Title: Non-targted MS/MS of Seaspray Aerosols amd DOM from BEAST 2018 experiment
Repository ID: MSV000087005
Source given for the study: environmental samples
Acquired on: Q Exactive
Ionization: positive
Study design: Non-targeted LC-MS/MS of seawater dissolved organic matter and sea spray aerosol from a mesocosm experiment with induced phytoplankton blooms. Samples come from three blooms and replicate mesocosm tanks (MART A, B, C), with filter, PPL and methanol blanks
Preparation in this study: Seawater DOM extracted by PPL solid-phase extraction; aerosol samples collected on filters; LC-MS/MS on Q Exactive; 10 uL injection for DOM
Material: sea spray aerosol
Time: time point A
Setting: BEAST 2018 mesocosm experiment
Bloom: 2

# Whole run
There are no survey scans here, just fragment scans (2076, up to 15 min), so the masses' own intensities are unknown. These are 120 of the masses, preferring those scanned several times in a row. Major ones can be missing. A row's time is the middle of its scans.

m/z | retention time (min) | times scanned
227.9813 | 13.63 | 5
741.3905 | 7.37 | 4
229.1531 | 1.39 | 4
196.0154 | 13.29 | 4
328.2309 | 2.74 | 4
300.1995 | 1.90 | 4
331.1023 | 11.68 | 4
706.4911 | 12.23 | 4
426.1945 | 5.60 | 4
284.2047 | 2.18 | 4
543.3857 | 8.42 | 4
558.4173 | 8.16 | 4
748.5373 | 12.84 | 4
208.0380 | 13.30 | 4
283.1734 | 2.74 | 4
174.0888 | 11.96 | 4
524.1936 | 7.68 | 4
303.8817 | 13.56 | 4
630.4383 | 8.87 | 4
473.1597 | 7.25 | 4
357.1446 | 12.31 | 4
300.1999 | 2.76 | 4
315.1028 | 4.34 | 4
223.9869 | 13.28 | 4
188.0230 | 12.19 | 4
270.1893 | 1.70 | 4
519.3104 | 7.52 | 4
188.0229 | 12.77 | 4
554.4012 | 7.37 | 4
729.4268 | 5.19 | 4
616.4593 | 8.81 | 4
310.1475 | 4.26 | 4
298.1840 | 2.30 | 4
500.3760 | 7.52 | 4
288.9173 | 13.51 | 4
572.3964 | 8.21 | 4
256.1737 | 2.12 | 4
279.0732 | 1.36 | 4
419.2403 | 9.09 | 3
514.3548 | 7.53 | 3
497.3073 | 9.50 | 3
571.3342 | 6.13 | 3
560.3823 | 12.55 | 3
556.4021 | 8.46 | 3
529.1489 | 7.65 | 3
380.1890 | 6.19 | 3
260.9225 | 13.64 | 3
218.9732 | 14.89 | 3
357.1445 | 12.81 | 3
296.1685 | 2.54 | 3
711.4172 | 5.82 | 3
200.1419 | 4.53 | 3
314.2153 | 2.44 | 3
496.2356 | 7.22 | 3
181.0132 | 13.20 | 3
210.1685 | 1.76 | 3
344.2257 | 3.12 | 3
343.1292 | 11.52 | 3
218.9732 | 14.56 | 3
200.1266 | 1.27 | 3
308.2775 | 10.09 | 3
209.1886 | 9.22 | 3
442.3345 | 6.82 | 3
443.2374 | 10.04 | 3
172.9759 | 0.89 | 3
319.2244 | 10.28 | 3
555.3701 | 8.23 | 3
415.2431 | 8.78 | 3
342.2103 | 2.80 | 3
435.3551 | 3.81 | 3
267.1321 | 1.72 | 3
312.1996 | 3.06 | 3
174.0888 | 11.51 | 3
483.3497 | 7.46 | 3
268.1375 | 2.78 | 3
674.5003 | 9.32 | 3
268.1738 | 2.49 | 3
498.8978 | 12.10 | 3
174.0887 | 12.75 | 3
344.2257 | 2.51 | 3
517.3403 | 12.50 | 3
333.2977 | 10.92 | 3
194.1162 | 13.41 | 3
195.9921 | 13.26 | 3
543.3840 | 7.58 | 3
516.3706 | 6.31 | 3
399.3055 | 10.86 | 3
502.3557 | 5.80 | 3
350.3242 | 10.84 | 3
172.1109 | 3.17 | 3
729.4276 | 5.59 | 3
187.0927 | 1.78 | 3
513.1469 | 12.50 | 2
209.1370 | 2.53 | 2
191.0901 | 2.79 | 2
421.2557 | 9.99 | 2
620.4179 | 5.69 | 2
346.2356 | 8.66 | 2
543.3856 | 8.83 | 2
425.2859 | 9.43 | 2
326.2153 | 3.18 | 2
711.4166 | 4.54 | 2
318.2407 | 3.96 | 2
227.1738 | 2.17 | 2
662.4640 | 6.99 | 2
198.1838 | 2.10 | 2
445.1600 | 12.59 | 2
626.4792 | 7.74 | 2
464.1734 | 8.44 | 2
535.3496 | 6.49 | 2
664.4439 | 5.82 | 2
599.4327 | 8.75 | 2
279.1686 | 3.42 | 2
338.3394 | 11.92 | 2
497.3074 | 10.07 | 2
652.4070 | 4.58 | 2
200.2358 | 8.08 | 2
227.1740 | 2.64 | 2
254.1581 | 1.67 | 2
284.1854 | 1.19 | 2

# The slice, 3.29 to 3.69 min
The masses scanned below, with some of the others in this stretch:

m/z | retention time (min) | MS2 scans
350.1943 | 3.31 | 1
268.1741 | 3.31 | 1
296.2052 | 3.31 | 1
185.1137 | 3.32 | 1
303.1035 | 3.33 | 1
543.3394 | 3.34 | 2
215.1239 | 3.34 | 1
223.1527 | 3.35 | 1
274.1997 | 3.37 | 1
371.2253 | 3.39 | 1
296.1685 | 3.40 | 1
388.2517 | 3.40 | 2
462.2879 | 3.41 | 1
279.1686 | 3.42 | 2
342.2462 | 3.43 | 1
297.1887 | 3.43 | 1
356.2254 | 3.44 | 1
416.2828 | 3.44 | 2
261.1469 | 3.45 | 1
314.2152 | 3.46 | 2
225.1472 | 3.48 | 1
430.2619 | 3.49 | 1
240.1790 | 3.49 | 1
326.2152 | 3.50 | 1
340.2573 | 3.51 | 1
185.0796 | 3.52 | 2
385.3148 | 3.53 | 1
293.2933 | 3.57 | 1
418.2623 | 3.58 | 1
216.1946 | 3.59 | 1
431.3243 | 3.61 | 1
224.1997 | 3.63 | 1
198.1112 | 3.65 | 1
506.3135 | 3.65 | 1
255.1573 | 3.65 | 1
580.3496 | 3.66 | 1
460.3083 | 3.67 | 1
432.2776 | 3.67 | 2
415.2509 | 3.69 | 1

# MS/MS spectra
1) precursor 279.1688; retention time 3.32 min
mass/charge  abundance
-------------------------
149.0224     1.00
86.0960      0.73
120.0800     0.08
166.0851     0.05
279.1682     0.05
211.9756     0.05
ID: Ion C15H23N2O3+, likely [M+H]+ of C15H22N2O3; structure open.
Structure candidates for C15H22N2O3 [M+H]+, most likely first: H-Ile-Phe, CCC(C)C(N)C(=O)NC(Cc1ccccc1)C(=O)O, p=17% | H-Leu-Phe-OH, CC(C)CC(N)C(=O)NC(Cc1ccccc1)C(=O)O, p=6% | not listed, p=77%
Annotated peaks: 86.0960 C5H12N+ | 120.0800 C8H10N+ | 149.0224 C8H5O3+ | 166.0851 C9H12NO2+ | 279.1682 C15H23N2O3+ (precursor)

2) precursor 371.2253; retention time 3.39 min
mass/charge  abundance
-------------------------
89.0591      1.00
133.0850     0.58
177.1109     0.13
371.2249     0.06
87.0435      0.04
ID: C16H34O9, seen as [M+H]+; assigned to Octaethylene glycol, OCCOCCOCCOCCOCCOCCOCCOCCO. Class: Organooxygen compounds.
Structure candidates for C16H34O9 [M+H]+, most likely first: Octaethylene glycol, OCCOCCOCCOCCOCCOCCOCCOCCO, p=92% | not listed, p=8%
Annotated peaks: 87.0435 C4H7O2+ | 89.0591 C4H9O2+ | 133.0850 C6H13O3+ | 177.1109 C8H17O4+ | 371.2249 C16H35O9+ (precursor)

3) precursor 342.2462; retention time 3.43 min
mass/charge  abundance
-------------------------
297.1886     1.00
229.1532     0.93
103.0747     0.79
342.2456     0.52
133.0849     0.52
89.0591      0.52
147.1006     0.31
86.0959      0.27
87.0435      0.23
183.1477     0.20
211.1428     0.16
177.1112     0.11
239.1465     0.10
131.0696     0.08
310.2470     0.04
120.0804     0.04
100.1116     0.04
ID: Ion formula probably C15H36NO7+. This scan alone may not settle the call.
Annotated peaks: 87.0435 C4H7O2+ | 89.0591 C4H9O2+ | 103.0747 C5H11O2+ | 131.0696 C6H11O3+ | 133.0849 C6H13O3+ | 147.1006 C7H15O3+ | 177.1112 C8H17O4+ | 239.1465 C10H23O6+ | 297.1886 C13H29O7+ | 342.2456 C15H36NO7+ (precursor)

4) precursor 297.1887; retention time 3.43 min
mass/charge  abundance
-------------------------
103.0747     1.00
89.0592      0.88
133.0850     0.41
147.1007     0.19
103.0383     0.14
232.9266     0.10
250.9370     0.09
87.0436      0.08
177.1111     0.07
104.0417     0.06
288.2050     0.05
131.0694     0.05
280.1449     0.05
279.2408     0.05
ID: Ion C13H29O7+, likely [M+H]+ of C13H28O7; structure open.
Structure candidates for C13H28O7 [M+H]+, most likely first: hexaethylene glycol monomethyl ether, COCCOCCOCCOCCOCCOCCO, p=46% | not listed, p=54%
Annotated peaks: 87.0436 C4H7O2+ | 89.0592 C4H9O2+ | 103.0383 C4H7O3+ | 103.0747 C5H11O2+ | 131.0694 C6H11O3+ | 133.0850 C6H13O3+ | 147.1007 C7H15O3+ | 177.1111 C8H17O4+

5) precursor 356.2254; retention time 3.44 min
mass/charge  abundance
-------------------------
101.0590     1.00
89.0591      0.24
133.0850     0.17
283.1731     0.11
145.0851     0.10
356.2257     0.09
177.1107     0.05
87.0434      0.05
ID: Ion C15H34NO8+, likely [M+NH4]+ of C15H30O8; structure open. Class: Organooxygen compounds.
Structure candidates for C15H30O8 [M+NH4]+, most likely first: OCCOCCOCCOCCOCCOCCOCC1CO1, p=12% | O=CCCOCCOCCOCCOCCOCCOCCO (in silico), p=6% | CC(=O)COCCOCCOCCOCCOCCOCCO (in silico), p=4% | not listed, p=78%
Annotated peaks: 87.0434 C4H7O2+ | 89.0591 C4H9O2+ | 101.0590 C5H9O2+ | 133.0850 C6H13O3+ | 145.0851 C7H13O3+ | 177.1107 C8H17O4+ | 283.1731 C12H27O7+ | 356.2257 C15H34NO8+ (precursor)

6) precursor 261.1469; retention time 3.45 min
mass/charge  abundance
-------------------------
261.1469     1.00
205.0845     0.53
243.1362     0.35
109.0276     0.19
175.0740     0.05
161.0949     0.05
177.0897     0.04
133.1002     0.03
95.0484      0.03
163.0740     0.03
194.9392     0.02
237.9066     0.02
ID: The ion is C16H21O3+.
Annotated peaks: 95.0484 C6H7O+ | 109.0276 C6H5O2+ | 133.1002 C10H13+ | 161.0949 C11H13O+ | 163.0740 C10H11O2+ | 175.0740 C11H11O2+ | 177.0897 C11H13O2+ | 205.0845 C12H13O3+ | 243.1362 C16H19O2+ | 261.1469 C16H21O3+ (precursor)

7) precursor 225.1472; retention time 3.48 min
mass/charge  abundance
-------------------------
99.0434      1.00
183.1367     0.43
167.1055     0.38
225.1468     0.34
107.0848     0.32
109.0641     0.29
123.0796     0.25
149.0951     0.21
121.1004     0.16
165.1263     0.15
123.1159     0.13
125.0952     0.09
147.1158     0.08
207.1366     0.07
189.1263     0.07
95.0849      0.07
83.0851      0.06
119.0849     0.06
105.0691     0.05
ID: The ion is C13H21O3+.
Annotated peaks: 83.0851 C6H11+ | 95.0849 C7H11+ | 99.0434 C5H7O2+ | 105.0691 C8H9+ | 107.0848 C8H11+ | 109.0641 C7H9O+ | 119.0849 C9H11+ | 121.1004 C9H13+ | 123.0796 C8H11O+ | 123.1159 C9H15+ | 125.0952 C8H13O+ | 147.1158 C11H15+ | 149.0951 C10H13O+ | 165.1263 C11H17O+ | 167.1055 C10H15O2+ | 183.1367 C11H19O2+ | 189.1263 C13H17O+ | 207.1366 C13H19O2+ | 225.1468 C13H21O3+ (precursor)

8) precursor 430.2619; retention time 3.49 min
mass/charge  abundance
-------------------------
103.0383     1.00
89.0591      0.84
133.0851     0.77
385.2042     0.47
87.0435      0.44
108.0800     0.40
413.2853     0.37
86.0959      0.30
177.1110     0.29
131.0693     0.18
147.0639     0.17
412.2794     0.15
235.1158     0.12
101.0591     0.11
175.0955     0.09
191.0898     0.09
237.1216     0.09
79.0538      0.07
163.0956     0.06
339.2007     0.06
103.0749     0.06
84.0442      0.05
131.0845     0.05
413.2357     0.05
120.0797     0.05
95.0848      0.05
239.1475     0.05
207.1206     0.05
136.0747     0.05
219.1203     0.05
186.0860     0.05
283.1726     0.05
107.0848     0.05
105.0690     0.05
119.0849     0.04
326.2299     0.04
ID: The ion is C18H40NO10+.
Annotated peaks: 79.0538 C6H7+ | 87.0435 C4H7O2+ | 89.0591 C4H9O2+ | 95.0848 C7H11+ | 101.0591 C5H9O2+ | 103.0383 C4H7O3+ | 103.0749 C5H11O2+ | 105.0690 C8H9+ | 107.0848 C8H11+ | 119.0849 C9H11+ | 131.0693 C6H11O3+ | 131.0845 C10H11+ | 133.0851 C6H13O3+ | 147.0639 C6H11O4+ | 163.0956 C7H15O4+ | 175.0955 C8H15O4+ | 177.1110 C8H17O4+ | 191.0898 C8H15O5+ | 207.1206 C9H19O5+ | 219.1203 C10H19O5+ | 235.1158 C10H19O6+ | 239.1475 C10H23O6+ | 283.1726 C12H27O7+ | 385.2042 C16H33O10+ | 413.2357 C18H37O10+

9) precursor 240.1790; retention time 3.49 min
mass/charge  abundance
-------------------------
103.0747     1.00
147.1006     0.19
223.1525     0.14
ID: C10H22O5, seen as [M+NH4]+; assigned to Tetraglyme, COCCOCCOCCOCCOC. Class: Organooxygen compounds.
Structure candidates for C10H22O5 [M+NH4]+, most likely first: Tetraglyme, COCCOCCOCCOCCOC, p=97% | not listed, p=3%
Annotated peaks: 103.0747 C5H11O2+ | 147.1006 C7H15O3+ | 223.1525 C10H23O5+

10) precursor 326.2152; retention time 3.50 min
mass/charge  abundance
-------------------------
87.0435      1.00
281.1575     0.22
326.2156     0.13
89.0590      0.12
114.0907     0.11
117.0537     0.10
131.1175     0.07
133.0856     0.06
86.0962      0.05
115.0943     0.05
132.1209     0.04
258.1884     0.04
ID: Ion C14H32NO7+, likely [M+NH4]+ of C14H28O7; structure open.
Structure candidates for C14H28O7 [M+NH4]+, most likely first: CCOCCOCCOCCOCCOCCOC(C)=O, p=24% | not listed, p=76%
Annotated peaks: 87.0435 C4H7O2+ | 89.0590 C4H9O2+ | 117.0537 C5H9O3+ | 133.0856 C6H13O3+ | 281.1575 C12H25O7+ | 326.2156 C14H32NO7+ (precursor)

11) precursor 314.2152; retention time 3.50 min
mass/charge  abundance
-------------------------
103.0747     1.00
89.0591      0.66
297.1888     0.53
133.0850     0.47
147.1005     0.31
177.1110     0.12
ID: Elutes with scan 4, and together they fit one molecule, C13H28O7, as [M+H]+ there and [M+NH4]+ here. [M+NH4]+ of C13H28O7, probably hexaethylene glycol monomethyl ether, COCCOCCOCCOCCOCCOCCO. Class: Organooxygen compounds.
Structure candidates for C13H28O7 [M+NH4]+, most likely first: hexaethylene glycol monomethyl ether, COCCOCCOCCOCCOCCOCCO, p=80% | not listed, p=20%
Annotated peaks: 89.0591 C4H9O2+ | 103.0747 C5H11O2+ | 133.0850 C6H13O3+ | 147.1005 C7H15O3+ | 297.1888 C13H29O7+

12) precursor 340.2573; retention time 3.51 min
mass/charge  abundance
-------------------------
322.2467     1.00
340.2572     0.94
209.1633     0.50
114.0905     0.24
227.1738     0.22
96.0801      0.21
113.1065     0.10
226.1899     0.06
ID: The ion is C18H34N3O3+. Class: Lactams.
Annotated peaks: 96.0801 C6H10N+ | 113.1065 C6H13N2+ | 114.0905 C6H12NO+ | 209.1633 C12H21N2O+ | 226.1899 C12H24N3O+ | 227.1738 C12H23N2O2+ | 322.2467 C18H32N3O2+ | 340.2572 C18H34N3O3+ (precursor)

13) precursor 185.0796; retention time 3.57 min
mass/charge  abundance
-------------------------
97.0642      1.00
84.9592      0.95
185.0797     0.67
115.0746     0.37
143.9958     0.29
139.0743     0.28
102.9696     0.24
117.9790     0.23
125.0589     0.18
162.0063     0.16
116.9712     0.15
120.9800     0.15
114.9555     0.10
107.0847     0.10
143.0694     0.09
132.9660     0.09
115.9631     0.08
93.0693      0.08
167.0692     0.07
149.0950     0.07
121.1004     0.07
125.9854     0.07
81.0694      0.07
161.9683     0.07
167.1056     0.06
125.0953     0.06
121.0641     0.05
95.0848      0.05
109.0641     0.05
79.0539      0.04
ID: The ion is C9H13O4+.

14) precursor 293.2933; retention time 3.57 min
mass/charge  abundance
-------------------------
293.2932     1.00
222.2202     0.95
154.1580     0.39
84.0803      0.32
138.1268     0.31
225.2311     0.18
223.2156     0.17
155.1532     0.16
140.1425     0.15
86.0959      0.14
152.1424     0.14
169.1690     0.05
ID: The ion is C19H37N2+.
Annotated peaks: 84.0803 C5H10N+ | 86.0959 C5H12N+ | 138.1268 C9H16N+ | 140.1425 C9H18N+ | 152.1424 C10H18N+ | 154.1580 C10H20N+ | 155.1532 C9H19N2+ | 169.1690 C10H21N2+ | 222.2202 C15H28N+ | 223.2156 C14H27N2+ | 225.2311 C14H29N2+ | 293.2932 C19H37N2+ (precursor)

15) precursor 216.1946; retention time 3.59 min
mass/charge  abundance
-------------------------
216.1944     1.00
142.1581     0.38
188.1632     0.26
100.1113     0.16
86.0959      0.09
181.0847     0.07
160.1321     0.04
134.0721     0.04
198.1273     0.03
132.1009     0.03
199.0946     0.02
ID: The ion is C12H26NO2+. Class: Carboxylic acids and derivatives.
Annotated peaks: 86.0959 C5H12N+ | 100.1113 C6H14N+ | 132.1009 C6H14NO2+ | 142.1581 C9H20N+ | 160.1321 C8H18NO2+ | 188.1632 C10H22NO2+ | 216.1944 C12H26NO2+ (precursor)

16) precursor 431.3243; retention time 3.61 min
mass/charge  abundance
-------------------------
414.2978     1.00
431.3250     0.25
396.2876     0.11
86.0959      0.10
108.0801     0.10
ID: The ion is C26H43N2O3+.
Annotated peaks: 86.0959 C5H12N+ | 108.0801 C7H10N+ | 396.2876 C26H38NO2+ | 414.2978 C26H40NO3+ | 431.3250 C26H43N2O3+ (precursor)

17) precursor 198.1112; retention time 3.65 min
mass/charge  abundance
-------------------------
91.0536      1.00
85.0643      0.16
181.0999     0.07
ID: The ion is C10H16NO3+.
Annotated peaks: 85.0643 C5H9O+ | 91.0536 C7H7+

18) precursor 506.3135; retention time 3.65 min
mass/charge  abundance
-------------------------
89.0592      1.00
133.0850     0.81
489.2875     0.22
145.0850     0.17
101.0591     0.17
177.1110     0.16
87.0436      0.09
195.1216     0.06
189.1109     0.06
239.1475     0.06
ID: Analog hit: undecaethylene glycol | OCCOCCOCCOCCOCCOCCOCCOCCOCCOCCOCCO | [M+NH4]+ | delta -14.0157 | -CH2. (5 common, 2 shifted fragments) Formula C21H44O12, [M+NH4]+. Treat the relationship as a lead only.
Annotated peaks: 87.0436 C4H7O2+ | 89.0592 C4H9O2+ | 133.0850 C6H13O3+ | 177.1110 C8H17O4+ | 489.2875 C21H45O12+

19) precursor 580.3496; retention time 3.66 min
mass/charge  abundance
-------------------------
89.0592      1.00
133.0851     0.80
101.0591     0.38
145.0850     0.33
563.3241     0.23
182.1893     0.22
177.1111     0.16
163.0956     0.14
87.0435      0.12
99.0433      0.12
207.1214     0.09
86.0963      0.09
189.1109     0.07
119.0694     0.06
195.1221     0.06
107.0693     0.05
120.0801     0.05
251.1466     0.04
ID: The ion is C24H54NO14+.
Annotated peaks: 87.0435 C4H7O2+ | 89.0592 C4H9O2+ | 99.0433 C5H7O2+ | 101.0591 C5H9O2+ | 107.0693 C4H11O3+ | 119.0694 C5H11O3+ | 133.0851 C6H13O3+ | 145.0850 C7H13O3+ | 163.0956 C7H15O4+ | 177.1111 C8H17O4+ | 182.1893 C12H24N+ | 189.1109 C9H17O4+ | 195.1221 C8H19O5+ | 207.1214 C9H19O5+ | 251.1466 C11H23O6+ | 563.3241 C24H51O14+

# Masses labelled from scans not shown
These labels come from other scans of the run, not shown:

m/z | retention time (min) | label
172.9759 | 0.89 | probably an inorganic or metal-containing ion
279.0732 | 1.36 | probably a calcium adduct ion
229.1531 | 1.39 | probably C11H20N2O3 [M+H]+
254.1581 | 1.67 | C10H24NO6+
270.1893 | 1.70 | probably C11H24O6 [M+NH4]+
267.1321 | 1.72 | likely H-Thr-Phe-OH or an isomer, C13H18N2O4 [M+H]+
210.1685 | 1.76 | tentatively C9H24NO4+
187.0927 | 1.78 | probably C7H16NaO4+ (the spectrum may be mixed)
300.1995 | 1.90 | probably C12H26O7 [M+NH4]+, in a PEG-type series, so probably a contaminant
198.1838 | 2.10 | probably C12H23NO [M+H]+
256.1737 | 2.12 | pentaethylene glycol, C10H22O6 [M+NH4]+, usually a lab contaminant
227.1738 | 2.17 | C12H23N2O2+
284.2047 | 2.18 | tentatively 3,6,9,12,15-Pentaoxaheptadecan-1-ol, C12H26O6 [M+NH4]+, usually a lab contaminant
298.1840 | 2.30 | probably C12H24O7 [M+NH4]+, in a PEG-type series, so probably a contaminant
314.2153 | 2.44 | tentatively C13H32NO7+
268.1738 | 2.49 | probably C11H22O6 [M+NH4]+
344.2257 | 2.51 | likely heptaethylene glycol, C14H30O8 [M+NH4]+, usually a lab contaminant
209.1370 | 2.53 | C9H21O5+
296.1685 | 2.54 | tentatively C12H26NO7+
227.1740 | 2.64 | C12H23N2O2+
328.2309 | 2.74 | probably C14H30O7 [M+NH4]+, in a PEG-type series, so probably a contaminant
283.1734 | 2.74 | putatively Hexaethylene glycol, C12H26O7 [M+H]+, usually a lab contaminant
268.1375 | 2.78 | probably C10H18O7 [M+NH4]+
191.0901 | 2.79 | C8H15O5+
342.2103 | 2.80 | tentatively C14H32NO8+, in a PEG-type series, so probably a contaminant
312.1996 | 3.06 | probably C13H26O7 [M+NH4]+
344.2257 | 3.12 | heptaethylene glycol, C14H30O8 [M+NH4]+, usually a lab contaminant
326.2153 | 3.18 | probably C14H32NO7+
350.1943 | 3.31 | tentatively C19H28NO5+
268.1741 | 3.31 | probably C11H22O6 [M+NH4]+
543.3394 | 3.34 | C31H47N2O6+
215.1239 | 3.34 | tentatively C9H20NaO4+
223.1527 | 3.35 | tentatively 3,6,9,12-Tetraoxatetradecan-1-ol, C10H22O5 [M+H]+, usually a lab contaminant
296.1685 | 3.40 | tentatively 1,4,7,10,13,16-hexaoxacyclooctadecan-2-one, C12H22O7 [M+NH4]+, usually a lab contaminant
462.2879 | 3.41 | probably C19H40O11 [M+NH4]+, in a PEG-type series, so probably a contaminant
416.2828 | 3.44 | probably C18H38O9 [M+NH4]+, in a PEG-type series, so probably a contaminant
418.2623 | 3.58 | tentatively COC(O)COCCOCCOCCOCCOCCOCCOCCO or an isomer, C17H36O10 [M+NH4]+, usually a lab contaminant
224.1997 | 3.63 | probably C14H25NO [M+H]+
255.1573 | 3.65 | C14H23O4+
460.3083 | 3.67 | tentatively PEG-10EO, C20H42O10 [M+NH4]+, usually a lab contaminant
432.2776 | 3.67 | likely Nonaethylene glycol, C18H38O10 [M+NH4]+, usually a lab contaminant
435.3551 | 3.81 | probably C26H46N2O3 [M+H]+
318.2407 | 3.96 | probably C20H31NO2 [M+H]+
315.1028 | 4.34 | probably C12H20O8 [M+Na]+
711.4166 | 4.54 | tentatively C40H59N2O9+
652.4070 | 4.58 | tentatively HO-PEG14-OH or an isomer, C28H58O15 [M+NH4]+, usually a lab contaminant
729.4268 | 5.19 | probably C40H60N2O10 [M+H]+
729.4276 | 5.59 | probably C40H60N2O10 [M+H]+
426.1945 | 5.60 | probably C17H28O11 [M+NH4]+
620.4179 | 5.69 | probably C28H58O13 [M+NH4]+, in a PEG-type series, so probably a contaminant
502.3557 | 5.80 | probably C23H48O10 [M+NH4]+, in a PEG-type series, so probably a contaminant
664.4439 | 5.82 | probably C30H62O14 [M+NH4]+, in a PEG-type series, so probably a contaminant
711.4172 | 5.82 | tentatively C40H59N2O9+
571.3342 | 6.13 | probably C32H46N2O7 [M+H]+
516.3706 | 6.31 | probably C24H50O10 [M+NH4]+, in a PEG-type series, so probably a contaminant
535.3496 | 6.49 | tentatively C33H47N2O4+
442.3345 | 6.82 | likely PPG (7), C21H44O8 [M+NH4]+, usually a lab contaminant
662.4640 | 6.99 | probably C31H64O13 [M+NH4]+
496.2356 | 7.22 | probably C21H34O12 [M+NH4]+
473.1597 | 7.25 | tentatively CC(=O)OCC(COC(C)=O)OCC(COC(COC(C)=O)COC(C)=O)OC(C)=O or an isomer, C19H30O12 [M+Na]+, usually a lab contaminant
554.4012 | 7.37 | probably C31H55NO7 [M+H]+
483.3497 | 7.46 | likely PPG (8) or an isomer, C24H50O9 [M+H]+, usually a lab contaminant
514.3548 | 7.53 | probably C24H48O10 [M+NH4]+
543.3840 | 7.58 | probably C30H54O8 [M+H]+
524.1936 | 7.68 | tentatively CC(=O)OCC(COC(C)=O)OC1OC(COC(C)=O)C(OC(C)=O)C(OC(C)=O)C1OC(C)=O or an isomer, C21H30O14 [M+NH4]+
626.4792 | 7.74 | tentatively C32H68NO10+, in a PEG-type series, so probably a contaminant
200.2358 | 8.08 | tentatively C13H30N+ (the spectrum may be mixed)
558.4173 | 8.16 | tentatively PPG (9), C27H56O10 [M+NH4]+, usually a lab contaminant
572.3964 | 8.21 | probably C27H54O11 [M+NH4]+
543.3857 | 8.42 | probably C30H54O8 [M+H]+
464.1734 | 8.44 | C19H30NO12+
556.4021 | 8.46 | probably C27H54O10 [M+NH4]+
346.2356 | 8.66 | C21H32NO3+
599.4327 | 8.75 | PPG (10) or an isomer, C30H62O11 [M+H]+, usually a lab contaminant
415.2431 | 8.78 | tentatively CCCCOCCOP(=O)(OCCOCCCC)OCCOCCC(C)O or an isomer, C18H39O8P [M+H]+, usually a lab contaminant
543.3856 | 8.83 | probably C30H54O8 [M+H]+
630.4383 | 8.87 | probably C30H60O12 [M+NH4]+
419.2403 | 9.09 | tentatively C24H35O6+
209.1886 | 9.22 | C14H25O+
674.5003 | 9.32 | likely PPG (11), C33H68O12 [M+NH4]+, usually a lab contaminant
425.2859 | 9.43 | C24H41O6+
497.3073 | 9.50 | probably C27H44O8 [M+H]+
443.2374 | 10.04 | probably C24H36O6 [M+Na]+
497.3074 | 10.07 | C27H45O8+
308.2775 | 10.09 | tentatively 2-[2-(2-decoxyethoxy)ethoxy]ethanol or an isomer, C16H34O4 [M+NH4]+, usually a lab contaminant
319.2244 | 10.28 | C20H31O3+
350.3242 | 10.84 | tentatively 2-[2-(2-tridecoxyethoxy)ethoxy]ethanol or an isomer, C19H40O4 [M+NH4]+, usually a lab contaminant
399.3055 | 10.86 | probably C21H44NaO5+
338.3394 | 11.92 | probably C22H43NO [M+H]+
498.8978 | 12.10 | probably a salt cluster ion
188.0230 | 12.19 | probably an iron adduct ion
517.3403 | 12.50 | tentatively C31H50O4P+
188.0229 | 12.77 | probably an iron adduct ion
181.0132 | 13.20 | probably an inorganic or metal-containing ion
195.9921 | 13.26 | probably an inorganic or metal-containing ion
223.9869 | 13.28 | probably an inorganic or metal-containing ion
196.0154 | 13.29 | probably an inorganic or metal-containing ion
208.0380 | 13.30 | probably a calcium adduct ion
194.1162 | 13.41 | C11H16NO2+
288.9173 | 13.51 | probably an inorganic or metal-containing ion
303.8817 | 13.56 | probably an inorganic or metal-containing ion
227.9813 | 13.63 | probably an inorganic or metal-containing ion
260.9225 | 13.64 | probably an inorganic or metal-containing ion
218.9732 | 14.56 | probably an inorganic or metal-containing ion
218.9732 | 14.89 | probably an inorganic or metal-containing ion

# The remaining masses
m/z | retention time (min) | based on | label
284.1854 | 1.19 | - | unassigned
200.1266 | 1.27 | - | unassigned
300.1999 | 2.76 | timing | probably [M+NH4]+ of the molecule that gives 283.1734 (putatively Hexaethylene glycol), usually a lab contaminant
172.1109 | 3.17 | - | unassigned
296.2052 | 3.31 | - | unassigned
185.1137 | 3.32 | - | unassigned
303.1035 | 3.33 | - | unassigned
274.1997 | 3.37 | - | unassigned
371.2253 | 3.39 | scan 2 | Octaethylene glycol, C16H34O9 [M+H]+, usually a lab contaminant
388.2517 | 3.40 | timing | probably [M+NH4]+ of the molecule that gives 371.2253 (Octaethylene glycol), usually a lab contaminant
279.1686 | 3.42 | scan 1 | probably C15H22N2O3 [M+H]+
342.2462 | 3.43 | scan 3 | tentatively C15H36NO7+
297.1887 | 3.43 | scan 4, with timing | probably [M+H]+ of the molecule that gives 314.2152 (likely hexaethylene glycol monomethyl ether), usually a lab contaminant
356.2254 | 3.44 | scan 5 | probably C15H30O8 [M+NH4]+
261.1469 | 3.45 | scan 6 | C16H21O3+
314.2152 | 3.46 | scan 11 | likely hexaethylene glycol monomethyl ether, C13H28O7 [M+NH4]+, usually a lab contaminant
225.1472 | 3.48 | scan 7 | C13H21O3+
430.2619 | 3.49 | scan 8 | C18H40NO10+, in a PEG-type series, so probably a contaminant
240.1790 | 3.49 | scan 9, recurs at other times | Tetraglyme, C10H22O5 [M+NH4]+, usually a lab contaminant (perhaps background, or a peak's tail)
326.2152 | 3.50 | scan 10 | probably C14H28O7 [M+NH4]+
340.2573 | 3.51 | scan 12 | C18H34N3O3+
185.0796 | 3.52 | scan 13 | probably C9H13O4+
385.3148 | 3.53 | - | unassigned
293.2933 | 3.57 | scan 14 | C19H37N2+
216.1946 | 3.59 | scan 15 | C12H26NO2+
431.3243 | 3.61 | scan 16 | C26H43N2O3+
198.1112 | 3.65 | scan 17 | C10H16NO3+
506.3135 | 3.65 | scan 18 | probably C21H44O12 [M+NH4]+, in a PEG-type series, so probably a contaminant
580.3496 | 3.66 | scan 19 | C24H54NO14+
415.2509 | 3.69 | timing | probably [M+H]+ of the molecule that gives 432.2776 (likely Nonaethylene glycol), usually a lab contaminant
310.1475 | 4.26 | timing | probably [M+NH4]+ of the molecule that gives 315.1028 (C12H20O8)
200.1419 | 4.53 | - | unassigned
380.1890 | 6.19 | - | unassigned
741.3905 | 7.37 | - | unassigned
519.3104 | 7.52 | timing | probably [M+Na]+ of the molecule that gives 514.3548 (C24H48O10)
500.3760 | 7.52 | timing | probably [M+NH4]+ of the molecule that gives 483.3497 (likely PPG (8) or an isomer), usually a lab contaminant
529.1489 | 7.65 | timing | probably [M+Na]+ of the molecule that gives 524.1936 (C21H30O14)
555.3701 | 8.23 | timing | probably [M+H]+ of the molecule that gives 572.3964 (C27H54O11)
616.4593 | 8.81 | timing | probably [M+NH4]+ of the molecule that gives 599.4327 (PPG (10) or an isomer), usually a lab contaminant
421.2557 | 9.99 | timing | probably [M+H]+ of the molecule that gives 443.2374 (C24H36O6)
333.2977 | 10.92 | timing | probably [M+H]+ of the molecule that gives 350.3242 (tentatively 2-[2-(2-tridecoxyethoxy)ethoxy]ethanol or an isomer), usually a lab contaminant
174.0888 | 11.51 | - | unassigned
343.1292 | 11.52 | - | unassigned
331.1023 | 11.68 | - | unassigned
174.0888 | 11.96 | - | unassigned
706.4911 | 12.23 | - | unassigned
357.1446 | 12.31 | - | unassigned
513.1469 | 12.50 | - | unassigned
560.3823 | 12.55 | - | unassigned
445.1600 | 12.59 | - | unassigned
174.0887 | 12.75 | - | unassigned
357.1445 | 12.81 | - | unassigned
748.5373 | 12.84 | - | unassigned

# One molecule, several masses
- At 2.74 min, 2 masses probably come from one molecule, putatively Hexaethylene glycol (C12H26O7), usually a lab contaminant: 283.1734 [M+H]+ and 300.1999 [M+NH4]+.
- At 3.39 min, 2 masses probably come from one molecule, Octaethylene glycol (C16H34O9), usually a lab contaminant: 371.2253 [M+H]+ and 388.2517 [M+NH4]+.
- At 3.46 min, 2 masses probably come from one molecule, likely hexaethylene glycol monomethyl ether (C13H28O7), usually a lab contaminant: 314.2152 [M+NH4]+ and 297.1887 [M+H]+.
- At 3.67 min, 2 masses probably come from one molecule, likely Nonaethylene glycol (C18H38O10), usually a lab contaminant: 432.2776 [M+NH4]+ and 415.2509 [M+H]+.
- At 4.34 min, 2 masses probably come from one molecule, C12H20O8: 315.1028 [M+Na]+ and 310.1475 [M+NH4]+.
- At 7.46 min, 2 masses probably come from one molecule, likely PPG (8) or an isomer (C24H50O9), usually a lab contaminant: 483.3497 [M+H]+ and 500.3760 [M+NH4]+.
- At 7.53 min, 2 masses probably come from one molecule, C24H48O10: 514.3548 [M+NH4]+ and 519.3104 [M+Na]+.
- At 7.68 min, 2 masses probably come from one molecule, tentatively CC(=O)OCC(COC(C)=O)OC1OC(COC(C)=O)C(OC(C)=O)C(OC(C)=O)C1OC(C)=O or an isomer (C21H30O14): 524.1936 [M+NH4]+ and 529.1489 [M+Na]+.
- At 8.21 min, 2 masses probably come from one molecule, C27H54O11: 572.3964 [M+NH4]+ and 555.3701 [M+H]+.
- At 8.75 min, 2 masses probably come from one molecule, PPG (10) or an isomer (C30H62O11), usually a lab contaminant: 599.4327 [M+H]+ and 616.4593 [M+NH4]+.
- At 10.04 min, 2 masses probably come from one molecule, C24H36O6: 443.2374 [M+Na]+ and 421.2557 [M+H]+.
- At 10.84 min, 2 masses probably come from one molecule, tentatively 2-[2-(2-tridecoxyethoxy)ethoxy]ethanol or an isomer (C19H40O4), usually a lab contaminant: 350.3242 [M+NH4]+ and 333.2977 [M+H]+.